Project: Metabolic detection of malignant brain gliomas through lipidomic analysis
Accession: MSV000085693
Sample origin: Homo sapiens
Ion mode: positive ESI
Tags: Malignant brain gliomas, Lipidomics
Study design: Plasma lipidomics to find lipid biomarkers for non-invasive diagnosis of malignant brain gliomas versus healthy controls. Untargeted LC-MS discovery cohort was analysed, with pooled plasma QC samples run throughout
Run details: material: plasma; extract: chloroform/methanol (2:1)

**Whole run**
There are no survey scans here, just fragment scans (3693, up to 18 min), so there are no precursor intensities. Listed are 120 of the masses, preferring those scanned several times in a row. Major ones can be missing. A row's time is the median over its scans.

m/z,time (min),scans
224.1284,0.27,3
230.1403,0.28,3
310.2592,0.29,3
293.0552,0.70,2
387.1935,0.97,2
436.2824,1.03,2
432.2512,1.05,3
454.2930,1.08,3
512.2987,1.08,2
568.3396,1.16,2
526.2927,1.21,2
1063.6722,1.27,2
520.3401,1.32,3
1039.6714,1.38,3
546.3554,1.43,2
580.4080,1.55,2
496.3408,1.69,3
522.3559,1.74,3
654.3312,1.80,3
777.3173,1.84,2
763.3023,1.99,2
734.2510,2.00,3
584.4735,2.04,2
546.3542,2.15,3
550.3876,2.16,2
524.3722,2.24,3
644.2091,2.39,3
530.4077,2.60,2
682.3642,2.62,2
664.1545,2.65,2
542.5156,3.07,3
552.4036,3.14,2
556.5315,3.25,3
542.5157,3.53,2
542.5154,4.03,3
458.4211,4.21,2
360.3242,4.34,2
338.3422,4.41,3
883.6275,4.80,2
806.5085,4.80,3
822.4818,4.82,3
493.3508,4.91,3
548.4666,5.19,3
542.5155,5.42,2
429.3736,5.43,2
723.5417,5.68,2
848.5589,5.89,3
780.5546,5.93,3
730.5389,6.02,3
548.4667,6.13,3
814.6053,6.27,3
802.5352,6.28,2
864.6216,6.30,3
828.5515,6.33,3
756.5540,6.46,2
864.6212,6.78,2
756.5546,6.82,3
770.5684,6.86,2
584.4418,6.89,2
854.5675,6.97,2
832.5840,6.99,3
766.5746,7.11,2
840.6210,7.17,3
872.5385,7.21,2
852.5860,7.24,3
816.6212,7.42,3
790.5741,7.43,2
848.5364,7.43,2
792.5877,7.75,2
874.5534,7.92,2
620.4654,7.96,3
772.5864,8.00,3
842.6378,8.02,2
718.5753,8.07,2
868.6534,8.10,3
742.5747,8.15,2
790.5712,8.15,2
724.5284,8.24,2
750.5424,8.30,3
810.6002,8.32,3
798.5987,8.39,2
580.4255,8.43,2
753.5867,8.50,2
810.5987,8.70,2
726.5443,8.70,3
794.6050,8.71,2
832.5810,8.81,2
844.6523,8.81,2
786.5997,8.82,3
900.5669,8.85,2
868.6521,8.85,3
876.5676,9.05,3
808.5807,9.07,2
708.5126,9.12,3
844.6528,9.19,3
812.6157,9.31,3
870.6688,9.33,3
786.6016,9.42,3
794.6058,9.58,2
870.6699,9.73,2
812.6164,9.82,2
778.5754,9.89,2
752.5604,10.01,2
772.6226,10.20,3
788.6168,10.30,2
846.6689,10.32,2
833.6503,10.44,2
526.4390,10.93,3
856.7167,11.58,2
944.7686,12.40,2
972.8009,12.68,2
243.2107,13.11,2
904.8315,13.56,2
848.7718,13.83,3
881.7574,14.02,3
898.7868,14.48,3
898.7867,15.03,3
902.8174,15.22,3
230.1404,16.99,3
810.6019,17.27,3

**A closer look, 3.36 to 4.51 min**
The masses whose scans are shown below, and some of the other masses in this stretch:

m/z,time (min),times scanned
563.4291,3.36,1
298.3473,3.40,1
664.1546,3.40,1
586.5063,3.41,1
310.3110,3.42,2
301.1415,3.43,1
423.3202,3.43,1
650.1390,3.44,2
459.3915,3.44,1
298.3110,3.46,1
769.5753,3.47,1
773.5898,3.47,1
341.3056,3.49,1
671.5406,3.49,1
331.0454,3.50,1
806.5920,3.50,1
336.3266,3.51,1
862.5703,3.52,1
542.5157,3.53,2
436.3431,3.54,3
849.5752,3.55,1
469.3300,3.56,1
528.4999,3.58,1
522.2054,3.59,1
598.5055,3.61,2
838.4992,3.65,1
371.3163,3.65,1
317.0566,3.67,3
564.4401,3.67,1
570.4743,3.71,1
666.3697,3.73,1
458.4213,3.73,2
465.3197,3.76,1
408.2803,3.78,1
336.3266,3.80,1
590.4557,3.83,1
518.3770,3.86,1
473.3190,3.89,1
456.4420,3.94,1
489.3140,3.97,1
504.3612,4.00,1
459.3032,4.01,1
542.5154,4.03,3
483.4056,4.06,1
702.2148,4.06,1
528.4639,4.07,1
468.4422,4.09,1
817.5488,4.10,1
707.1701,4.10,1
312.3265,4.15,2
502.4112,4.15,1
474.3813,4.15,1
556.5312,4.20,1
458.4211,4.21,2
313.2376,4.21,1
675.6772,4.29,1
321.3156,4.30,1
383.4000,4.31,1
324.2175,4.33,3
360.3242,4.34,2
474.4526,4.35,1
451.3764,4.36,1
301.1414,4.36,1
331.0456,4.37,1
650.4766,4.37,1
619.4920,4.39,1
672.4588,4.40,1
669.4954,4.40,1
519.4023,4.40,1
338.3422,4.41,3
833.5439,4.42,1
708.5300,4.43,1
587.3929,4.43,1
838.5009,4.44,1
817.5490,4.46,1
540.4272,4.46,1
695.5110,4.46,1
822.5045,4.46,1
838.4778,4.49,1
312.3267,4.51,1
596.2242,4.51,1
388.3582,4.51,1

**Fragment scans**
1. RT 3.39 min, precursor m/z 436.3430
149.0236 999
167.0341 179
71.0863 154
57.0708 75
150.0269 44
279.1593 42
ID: Peaks explained: 279.1593 C16H23O4+, 167.0341 C8H7O4+, 149.0236 C8H5O3+, 71.0863 C5H11+, 57.0708 C4H9+. Ion C26H46NO4+, likely [M+NH4]+ of C26H42O4; structure open. Likely class: Benzene and substituted derivatives.
Chance of each structure for C26H42O4 [M+NH4]+:
- 11% Dinonyl phthalate, CCCCCCCCCOC(=O)c1ccccc1C(=O)OCCCCCCCCC
- 5% Octyl decyl phthalate, CCCCCCCCCCOC(=O)c1ccccc1C(=O)OCCCCCCCC
- 4% 1-O-heptyl 2-O-undecyl benzene-1,2-dicarboxylate, CCCCCCCCCCCOC(=O)c1ccccc1C(=O)OCCCCCCC
- 3% bis(2-ethylheptyl) benzene-1,2-dicarboxylate, CCCCCC(CC)COC(=O)c1ccccc1C(=O)OCC(CC)CCCCC
- 77% something else

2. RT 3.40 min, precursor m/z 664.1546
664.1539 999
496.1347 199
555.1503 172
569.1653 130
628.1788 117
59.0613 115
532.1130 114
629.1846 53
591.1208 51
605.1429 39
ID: Losses from the precursor: HCl to 628.1788, C5H8O4 to 532.1130. Small ions: 59.0613 C2H7N2+. Formula: undetermined. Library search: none.

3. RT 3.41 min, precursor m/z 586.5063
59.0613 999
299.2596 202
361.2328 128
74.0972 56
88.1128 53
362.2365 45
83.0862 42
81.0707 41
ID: Small ions: 88.1128 C5H14N+, 74.0972 C4H12N+, 59.0613 C2H7N2+. Formula: undetermined. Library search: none.

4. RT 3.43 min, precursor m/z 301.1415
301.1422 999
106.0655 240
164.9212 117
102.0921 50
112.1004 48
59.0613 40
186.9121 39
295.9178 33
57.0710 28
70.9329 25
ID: Best ion formula, uncertain: C16H22NaO4+. Possibly formed in the source.

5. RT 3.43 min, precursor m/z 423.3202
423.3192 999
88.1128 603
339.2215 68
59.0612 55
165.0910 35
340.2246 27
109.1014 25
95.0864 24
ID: Small ions: 88.1128 C5H14N+, 59.0612 C2H7N2+. Formula candidates: C24H43N2O4+ 0.19. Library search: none.

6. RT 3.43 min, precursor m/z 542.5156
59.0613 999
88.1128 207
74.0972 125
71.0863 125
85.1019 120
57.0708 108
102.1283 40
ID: Best ion formula, uncertain: C33H68NO4+. The call may need more than this one scan. Much of the strong signal is not assigned to this ion.

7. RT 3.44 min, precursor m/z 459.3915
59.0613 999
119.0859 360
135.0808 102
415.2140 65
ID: Small ions: 119.0859 C9H11+, 59.0613 C2H7N2+. Formula: undetermined. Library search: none.

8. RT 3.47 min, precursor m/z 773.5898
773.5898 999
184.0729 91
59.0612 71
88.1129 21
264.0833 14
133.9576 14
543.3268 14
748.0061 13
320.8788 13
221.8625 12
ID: Small ions: 88.1129 C5H14N+, 59.0612 C2H7N2+. Formula: undetermined. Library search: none.

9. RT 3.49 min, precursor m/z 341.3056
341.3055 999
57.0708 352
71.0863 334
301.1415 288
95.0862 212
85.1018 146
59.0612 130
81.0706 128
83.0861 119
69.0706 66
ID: Probably MG 18:0, C21H42O4, as [M+H-H2O]+. This scan alone may not settle the call.

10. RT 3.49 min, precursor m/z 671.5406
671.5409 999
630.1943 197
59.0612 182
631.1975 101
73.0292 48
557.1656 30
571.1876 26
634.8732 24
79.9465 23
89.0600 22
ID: Small ions: 89.0600 C4H9O2+, 73.0292 C3H5O2+, 59.0612 C2H7N2+. Formula: undetermined. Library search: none.

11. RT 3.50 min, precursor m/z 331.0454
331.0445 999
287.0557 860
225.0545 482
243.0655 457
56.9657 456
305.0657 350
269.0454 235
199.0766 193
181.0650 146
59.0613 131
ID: Losses from the precursor: CO2 to 287.0557. Small ions: 59.0613 C2H7N2+. Formula: undetermined. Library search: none.

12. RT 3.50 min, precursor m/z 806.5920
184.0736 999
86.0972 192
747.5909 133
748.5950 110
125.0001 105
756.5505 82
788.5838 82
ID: Assigned ions: 747.5909 C42H84O8P+, 184.0736 C5H15NO4P+, 125.0001 C2H6O4P+, 86.0972 C5H12N+. A weak lead: PC 35:1;O2, C43H84NO10P, [M+H]+.

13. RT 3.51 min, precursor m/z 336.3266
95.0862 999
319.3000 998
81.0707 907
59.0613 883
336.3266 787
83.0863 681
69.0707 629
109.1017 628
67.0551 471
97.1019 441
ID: Losses from the precursor: NH3 to 319.3000. A weak lead: FA 22:2 amide, C22H41NO, [M+H]+. This scan alone may not settle the call.

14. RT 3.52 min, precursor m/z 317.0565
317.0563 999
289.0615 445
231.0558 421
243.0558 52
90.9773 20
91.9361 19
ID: Losses from the precursor: CO to 289.0615, C2H2O3 to 243.0558, C3H2O3 to 231.0558. Formula candidates: C13H14N2NaO4S+ 0.18; C10H13N4O6S+ 0.11. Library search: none.

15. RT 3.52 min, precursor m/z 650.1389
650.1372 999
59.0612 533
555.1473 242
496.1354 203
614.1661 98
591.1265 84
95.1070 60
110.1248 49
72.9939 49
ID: Losses from the precursor: HCl to 614.1661. Small ions: 59.0612 C2H7N2+. Formula: undetermined. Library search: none.

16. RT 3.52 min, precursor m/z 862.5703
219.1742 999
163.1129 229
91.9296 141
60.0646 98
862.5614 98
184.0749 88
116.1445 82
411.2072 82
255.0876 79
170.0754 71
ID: Small ions: 163.1129 C11H15O+, 116.1445 C7H18N+. Formula: undetermined. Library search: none.

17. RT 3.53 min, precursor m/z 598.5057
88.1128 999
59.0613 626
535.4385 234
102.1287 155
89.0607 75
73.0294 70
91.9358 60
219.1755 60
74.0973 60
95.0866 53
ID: Small ions: 102.1287 C6H16N+, 89.0607 C4H9O2+, 88.1128 C5H14N+, 73.0294 C3H5O2+, 59.0613 C2H7N2+. Formula: undetermined. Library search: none.

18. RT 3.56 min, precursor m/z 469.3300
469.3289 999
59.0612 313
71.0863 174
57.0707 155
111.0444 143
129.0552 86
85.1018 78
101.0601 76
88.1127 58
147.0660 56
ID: Best ion formula, uncertain: C28H46NaO4+. Another ion of the same compound would help confirm this.

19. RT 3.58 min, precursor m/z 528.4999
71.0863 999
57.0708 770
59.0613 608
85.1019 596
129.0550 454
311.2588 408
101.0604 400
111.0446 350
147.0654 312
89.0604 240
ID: Ion C32H66NO4+, likely [M+NH4]+ of C32H62O4; structure open. Likely class: Fatty Acyls.
Chance of each structure for C32H62O4 [M+NH4]+:
- 16% bis(11-methyldodecyl) hexanedioate, CC(C)CCCCCCCCCCOC(=O)CCCCC(=O)OCCCCCCCCCCC(C)C
- 12% ditridecyl hexanedioate, CCCCCCCCCCCCCOC(=O)CCCCC(=O)OCCCCCCCCCCCCC
- 72% something else

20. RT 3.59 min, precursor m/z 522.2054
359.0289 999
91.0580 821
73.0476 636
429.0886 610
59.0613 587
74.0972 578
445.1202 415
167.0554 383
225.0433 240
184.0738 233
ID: Reads as siloxane background ion.

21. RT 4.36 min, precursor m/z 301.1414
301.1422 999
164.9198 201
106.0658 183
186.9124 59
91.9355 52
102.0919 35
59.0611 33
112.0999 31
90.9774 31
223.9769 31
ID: Small ions: 106.0658 C7H8N+, 102.0919 C5H12NO+, 59.0611 C2H7N2+. Formula: undetermined. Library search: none.

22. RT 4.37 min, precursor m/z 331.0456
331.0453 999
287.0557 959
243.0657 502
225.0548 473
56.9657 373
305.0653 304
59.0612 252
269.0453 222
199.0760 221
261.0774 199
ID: Losses from the precursor: CO2 to 287.0557. Small ions: 59.0612 C2H7N2+. Formula: undetermined. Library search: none.

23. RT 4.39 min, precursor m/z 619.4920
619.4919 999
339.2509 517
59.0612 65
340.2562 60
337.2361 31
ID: Assigned product ions: 339.2509 C18H36NaO4+, 337.2361 C18H34NaO4+. Best ion formula, uncertain: C36H68NaO6+.

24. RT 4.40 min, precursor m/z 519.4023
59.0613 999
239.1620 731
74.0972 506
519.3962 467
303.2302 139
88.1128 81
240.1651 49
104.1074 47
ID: Small ions: 88.1128 C5H14N+, 74.0972 C4H12N+, 59.0613 C2H7N2+. Formula: undetermined. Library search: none.

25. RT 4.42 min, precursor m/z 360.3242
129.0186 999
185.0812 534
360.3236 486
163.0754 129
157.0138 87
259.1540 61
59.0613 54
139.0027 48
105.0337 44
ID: The ion is C22H43NNaO+. Another ion of the same compound would help confirm this.

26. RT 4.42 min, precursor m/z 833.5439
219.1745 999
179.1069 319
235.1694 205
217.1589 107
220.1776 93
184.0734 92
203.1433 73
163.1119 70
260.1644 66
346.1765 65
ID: Fragments: 235.1694 C15H23O2+, 219.1745 C15H23O+, 179.1069 C11H15O2+. Ion C48H73N4O8+, likely [M+NH4]+ of C48H69N3O8; structure open. Likely class: Benzene and substituted derivatives.

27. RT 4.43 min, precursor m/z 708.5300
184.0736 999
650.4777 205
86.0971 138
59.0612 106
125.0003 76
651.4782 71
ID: Small ions: 86.0971 C5H12N+, 59.0612 C2H7N2+. Formula: undetermined. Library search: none.

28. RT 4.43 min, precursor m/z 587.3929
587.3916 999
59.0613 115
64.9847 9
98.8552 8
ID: Best ion formula, uncertain: C33H56NaO7+. Another ion of the same compound would help confirm this.

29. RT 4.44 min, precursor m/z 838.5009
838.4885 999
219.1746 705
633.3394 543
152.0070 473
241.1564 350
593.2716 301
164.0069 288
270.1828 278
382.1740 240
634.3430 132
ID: Comes out with scan 26, and the two masses fit one molecule, C48H69N3O8, as [M+NH4]+ there and [M+Na]+ here. The ion is then C48H69N3NaO8+.

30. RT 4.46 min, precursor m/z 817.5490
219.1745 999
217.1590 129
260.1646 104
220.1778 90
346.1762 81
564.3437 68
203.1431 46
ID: Assigned ions: 346.1762 C18H24N3O4+, 219.1745 C15H23O+, 217.1590 C15H21O+. Ion C48H73N4O7+, likely [M+NH4]+ of C48H69N3O7; structure open.
Chance of each structure for C48H69N3O7 [M+NH4]+:
- 6% CC(C)(C)c1cc(Cn2c(=O)n(Cc3cc(C(C)(C)C)c(O)c(C(C)(C)C)c3)c(=O)n(Cc3cc(C(C)(C)C)c(O)c(C(C)(C)CO)c3)c2=O)cc(C(C)(C)C)c1O (in silico)
- 6% CC(C)(C)c1cc(Cn2c(=O)n(Cc3cc(C(C)(C)C)c(O)c(C(C)(C)C)c3)c(=O)n(C(O)c3cc(C(C)(C)C)c(O)c(C(C)(C)C)c3)c2=O)cc(C(C)(C)C)c1O (in silico)
- 88% something else

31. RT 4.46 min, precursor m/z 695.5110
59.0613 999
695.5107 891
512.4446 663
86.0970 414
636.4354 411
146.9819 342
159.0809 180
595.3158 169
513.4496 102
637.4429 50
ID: Ion C37H73N2NaO6P+, likely [M+Na]+ of C37H73N2O6P; structure open.

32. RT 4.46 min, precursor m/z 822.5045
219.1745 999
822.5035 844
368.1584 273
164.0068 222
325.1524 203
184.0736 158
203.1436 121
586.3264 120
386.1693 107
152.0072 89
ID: Appears at about the same time as scan 30, and together they fit one molecule, C48H69N3O7, as [M+NH4]+ there and [M+Na]+ here. So this ion is probably C48H69N3NaO7+.
Chance of each structure for C48H69N3O7 [M+Na]+:
- 7% CC(C)(C)c1cc(Cn2c(=O)n(Cc3cc(C(C)(C)C)c(O)c(C(C)(C)C)c3)c(=O)n(Cc3cc(C(C)(C)C)c(O)c(C(C)(C)CO)c3)c2=O)cc(C(C)(C)C)c1O (in silico)
- 4% CC(C)(C)c1cc(Cn2c(=O)n(Cc3cc(C(C)(C)C)c(O)c(C(C)(C)C)c3)c(=O)n(C(O)c3cc(C(C)(C)C)c(O)c(C(C)(C)C)c3)c2=O)cc(C(C)(C)C)c1O (in silico)
- 4% CC(C)(C)c1cc(Cn2c(=O)n(Cc3cc(C(C)(C)C)c(O)c(C(C)(C)C)c3)c(=O)n(Cc3cc(C(C)(C)C)c(O)c(C(C)(C)C)c3O)c2=O)cc(C(C)(C)C)c1O (in silico)
- 85% something else

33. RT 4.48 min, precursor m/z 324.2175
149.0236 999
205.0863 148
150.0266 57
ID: [M+NH4]+ of C18H26O4; a weak lead is 2-O-(3-methylbutyl) 1-O-pentyl benzene-1,2-dicarboxylate, CCCCCOC(=O)c1ccccc1C(=O)OCCC(C)C or something close to it. Likely class: Benzene and substituted derivatives.

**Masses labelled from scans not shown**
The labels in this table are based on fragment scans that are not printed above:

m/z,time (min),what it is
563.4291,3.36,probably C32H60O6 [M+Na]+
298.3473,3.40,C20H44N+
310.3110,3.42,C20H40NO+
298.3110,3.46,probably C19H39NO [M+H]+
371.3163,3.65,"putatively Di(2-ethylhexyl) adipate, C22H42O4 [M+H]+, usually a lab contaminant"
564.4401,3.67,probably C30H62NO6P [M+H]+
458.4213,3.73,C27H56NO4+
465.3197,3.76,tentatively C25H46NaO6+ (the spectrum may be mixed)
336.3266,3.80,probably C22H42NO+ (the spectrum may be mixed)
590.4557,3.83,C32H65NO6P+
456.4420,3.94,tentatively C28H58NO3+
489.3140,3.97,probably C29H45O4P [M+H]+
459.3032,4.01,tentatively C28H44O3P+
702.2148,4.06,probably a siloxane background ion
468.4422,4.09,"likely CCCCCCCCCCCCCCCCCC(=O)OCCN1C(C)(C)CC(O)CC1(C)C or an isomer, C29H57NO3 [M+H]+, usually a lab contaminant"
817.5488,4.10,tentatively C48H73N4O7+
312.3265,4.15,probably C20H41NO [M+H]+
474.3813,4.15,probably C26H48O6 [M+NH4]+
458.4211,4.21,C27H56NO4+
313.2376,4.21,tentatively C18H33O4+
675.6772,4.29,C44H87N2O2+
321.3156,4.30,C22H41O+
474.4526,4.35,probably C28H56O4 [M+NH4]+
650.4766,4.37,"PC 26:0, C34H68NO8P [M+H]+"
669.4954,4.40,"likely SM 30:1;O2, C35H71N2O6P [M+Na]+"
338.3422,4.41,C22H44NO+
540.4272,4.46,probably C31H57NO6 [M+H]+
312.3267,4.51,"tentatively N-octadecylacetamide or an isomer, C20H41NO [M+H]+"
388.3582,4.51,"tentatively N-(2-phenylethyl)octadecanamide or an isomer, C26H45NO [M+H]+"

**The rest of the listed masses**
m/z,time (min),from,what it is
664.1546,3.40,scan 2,unassigned
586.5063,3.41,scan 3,unassigned
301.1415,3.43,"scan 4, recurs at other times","tentatively C16H22NaO4+ (perhaps background, or a peak's tail)"
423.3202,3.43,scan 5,unassigned
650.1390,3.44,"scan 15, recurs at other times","unassigned (perhaps background, or a peak's tail)"
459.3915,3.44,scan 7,unassigned
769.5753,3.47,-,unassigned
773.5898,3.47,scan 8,unassigned
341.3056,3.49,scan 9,"likely MG 18:0, C21H42O4 [M+H-H2O]+"
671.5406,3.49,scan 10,unassigned
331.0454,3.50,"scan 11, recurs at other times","unassigned (perhaps background, or a peak's tail)"
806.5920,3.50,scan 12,"tentatively PC 35:1;O2, C43H84NO10P [M+H]+"
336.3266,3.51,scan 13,"tentatively FA 22:2 amide, C22H41NO [M+H]+, usually a lab contaminant"
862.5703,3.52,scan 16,unassigned
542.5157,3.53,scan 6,tentatively C33H68NO4+ (the spectrum may be mixed)
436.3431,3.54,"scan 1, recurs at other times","probably C26H42O4 [M+NH4]+ (perhaps background, or a peak's tail)"
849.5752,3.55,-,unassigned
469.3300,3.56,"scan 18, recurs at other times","tentatively C28H46NaO4+ (perhaps background, or a peak's tail)"
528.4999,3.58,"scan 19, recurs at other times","probably C32H62O4 [M+NH4]+ (perhaps background, or a peak's tail)"
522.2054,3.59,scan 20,probably a siloxane background ion
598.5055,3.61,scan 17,unassigned
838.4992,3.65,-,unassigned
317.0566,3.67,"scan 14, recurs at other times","unassigned (perhaps background, or a peak's tail)"
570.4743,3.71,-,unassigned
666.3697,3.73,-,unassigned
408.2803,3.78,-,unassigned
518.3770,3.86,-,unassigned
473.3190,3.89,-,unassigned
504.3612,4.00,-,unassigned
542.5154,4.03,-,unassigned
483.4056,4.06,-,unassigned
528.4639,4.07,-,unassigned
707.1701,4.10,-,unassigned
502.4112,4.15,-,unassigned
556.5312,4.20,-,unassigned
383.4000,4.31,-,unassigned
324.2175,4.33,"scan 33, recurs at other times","tentatively 2-O-(3-methylbutyl) 1-O-pentyl benzene-1,2-dicarboxylate or an isomer, C18H26O4 [M+NH4]+, usually a lab contaminant (perhaps background, or a peak's tail)"
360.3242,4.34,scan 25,probably C22H43NNaO+
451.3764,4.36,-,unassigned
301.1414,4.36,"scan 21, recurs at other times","unassigned (perhaps background, or a peak's tail)"
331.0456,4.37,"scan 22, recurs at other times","unassigned (perhaps background, or a peak's tail)"
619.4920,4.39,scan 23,tentatively C36H68NaO6+
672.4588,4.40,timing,probably [M+Na]+ of the molecule that gives 650.4766 (PC 26:0)
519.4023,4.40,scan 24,unassigned
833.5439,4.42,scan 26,probably C48H69N3O8 [M+NH4]+
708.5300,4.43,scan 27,unassigned
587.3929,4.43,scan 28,tentatively C33H56NaO7+
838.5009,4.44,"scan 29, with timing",probably [M+Na]+ of the molecule that gives 833.5439 (C48H69N3O8)
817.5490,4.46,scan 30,probably C48H69N3O7 [M+NH4]+
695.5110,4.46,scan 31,probably C37H73N2O6P [M+Na]+
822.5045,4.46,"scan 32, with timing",probably [M+Na]+ of the molecule that gives 817.5490 (C48H69N3O7)
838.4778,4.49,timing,probably [M+K]+ of the molecule that gives 817.5490 (C48H69N3O7)
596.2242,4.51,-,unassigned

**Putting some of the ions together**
- At 4.37 min, 2 masses probably come from one molecule, PC 26:0 (C34H68NO8P): 650.4766 [M+H]+ and 672.4588 [M+Na]+.
- At 4.42 min, 2 masses probably come from one molecule, C48H69N3O8: 833.5439 [M+NH4]+ and 838.5009 [M+Na]+.
- At 4.46 min, 3 masses probably come from one molecule, C48H69N3O7: 817.5490 [M+NH4]+, 822.5045 [M+Na]+ and 838.4778 [M+K]+.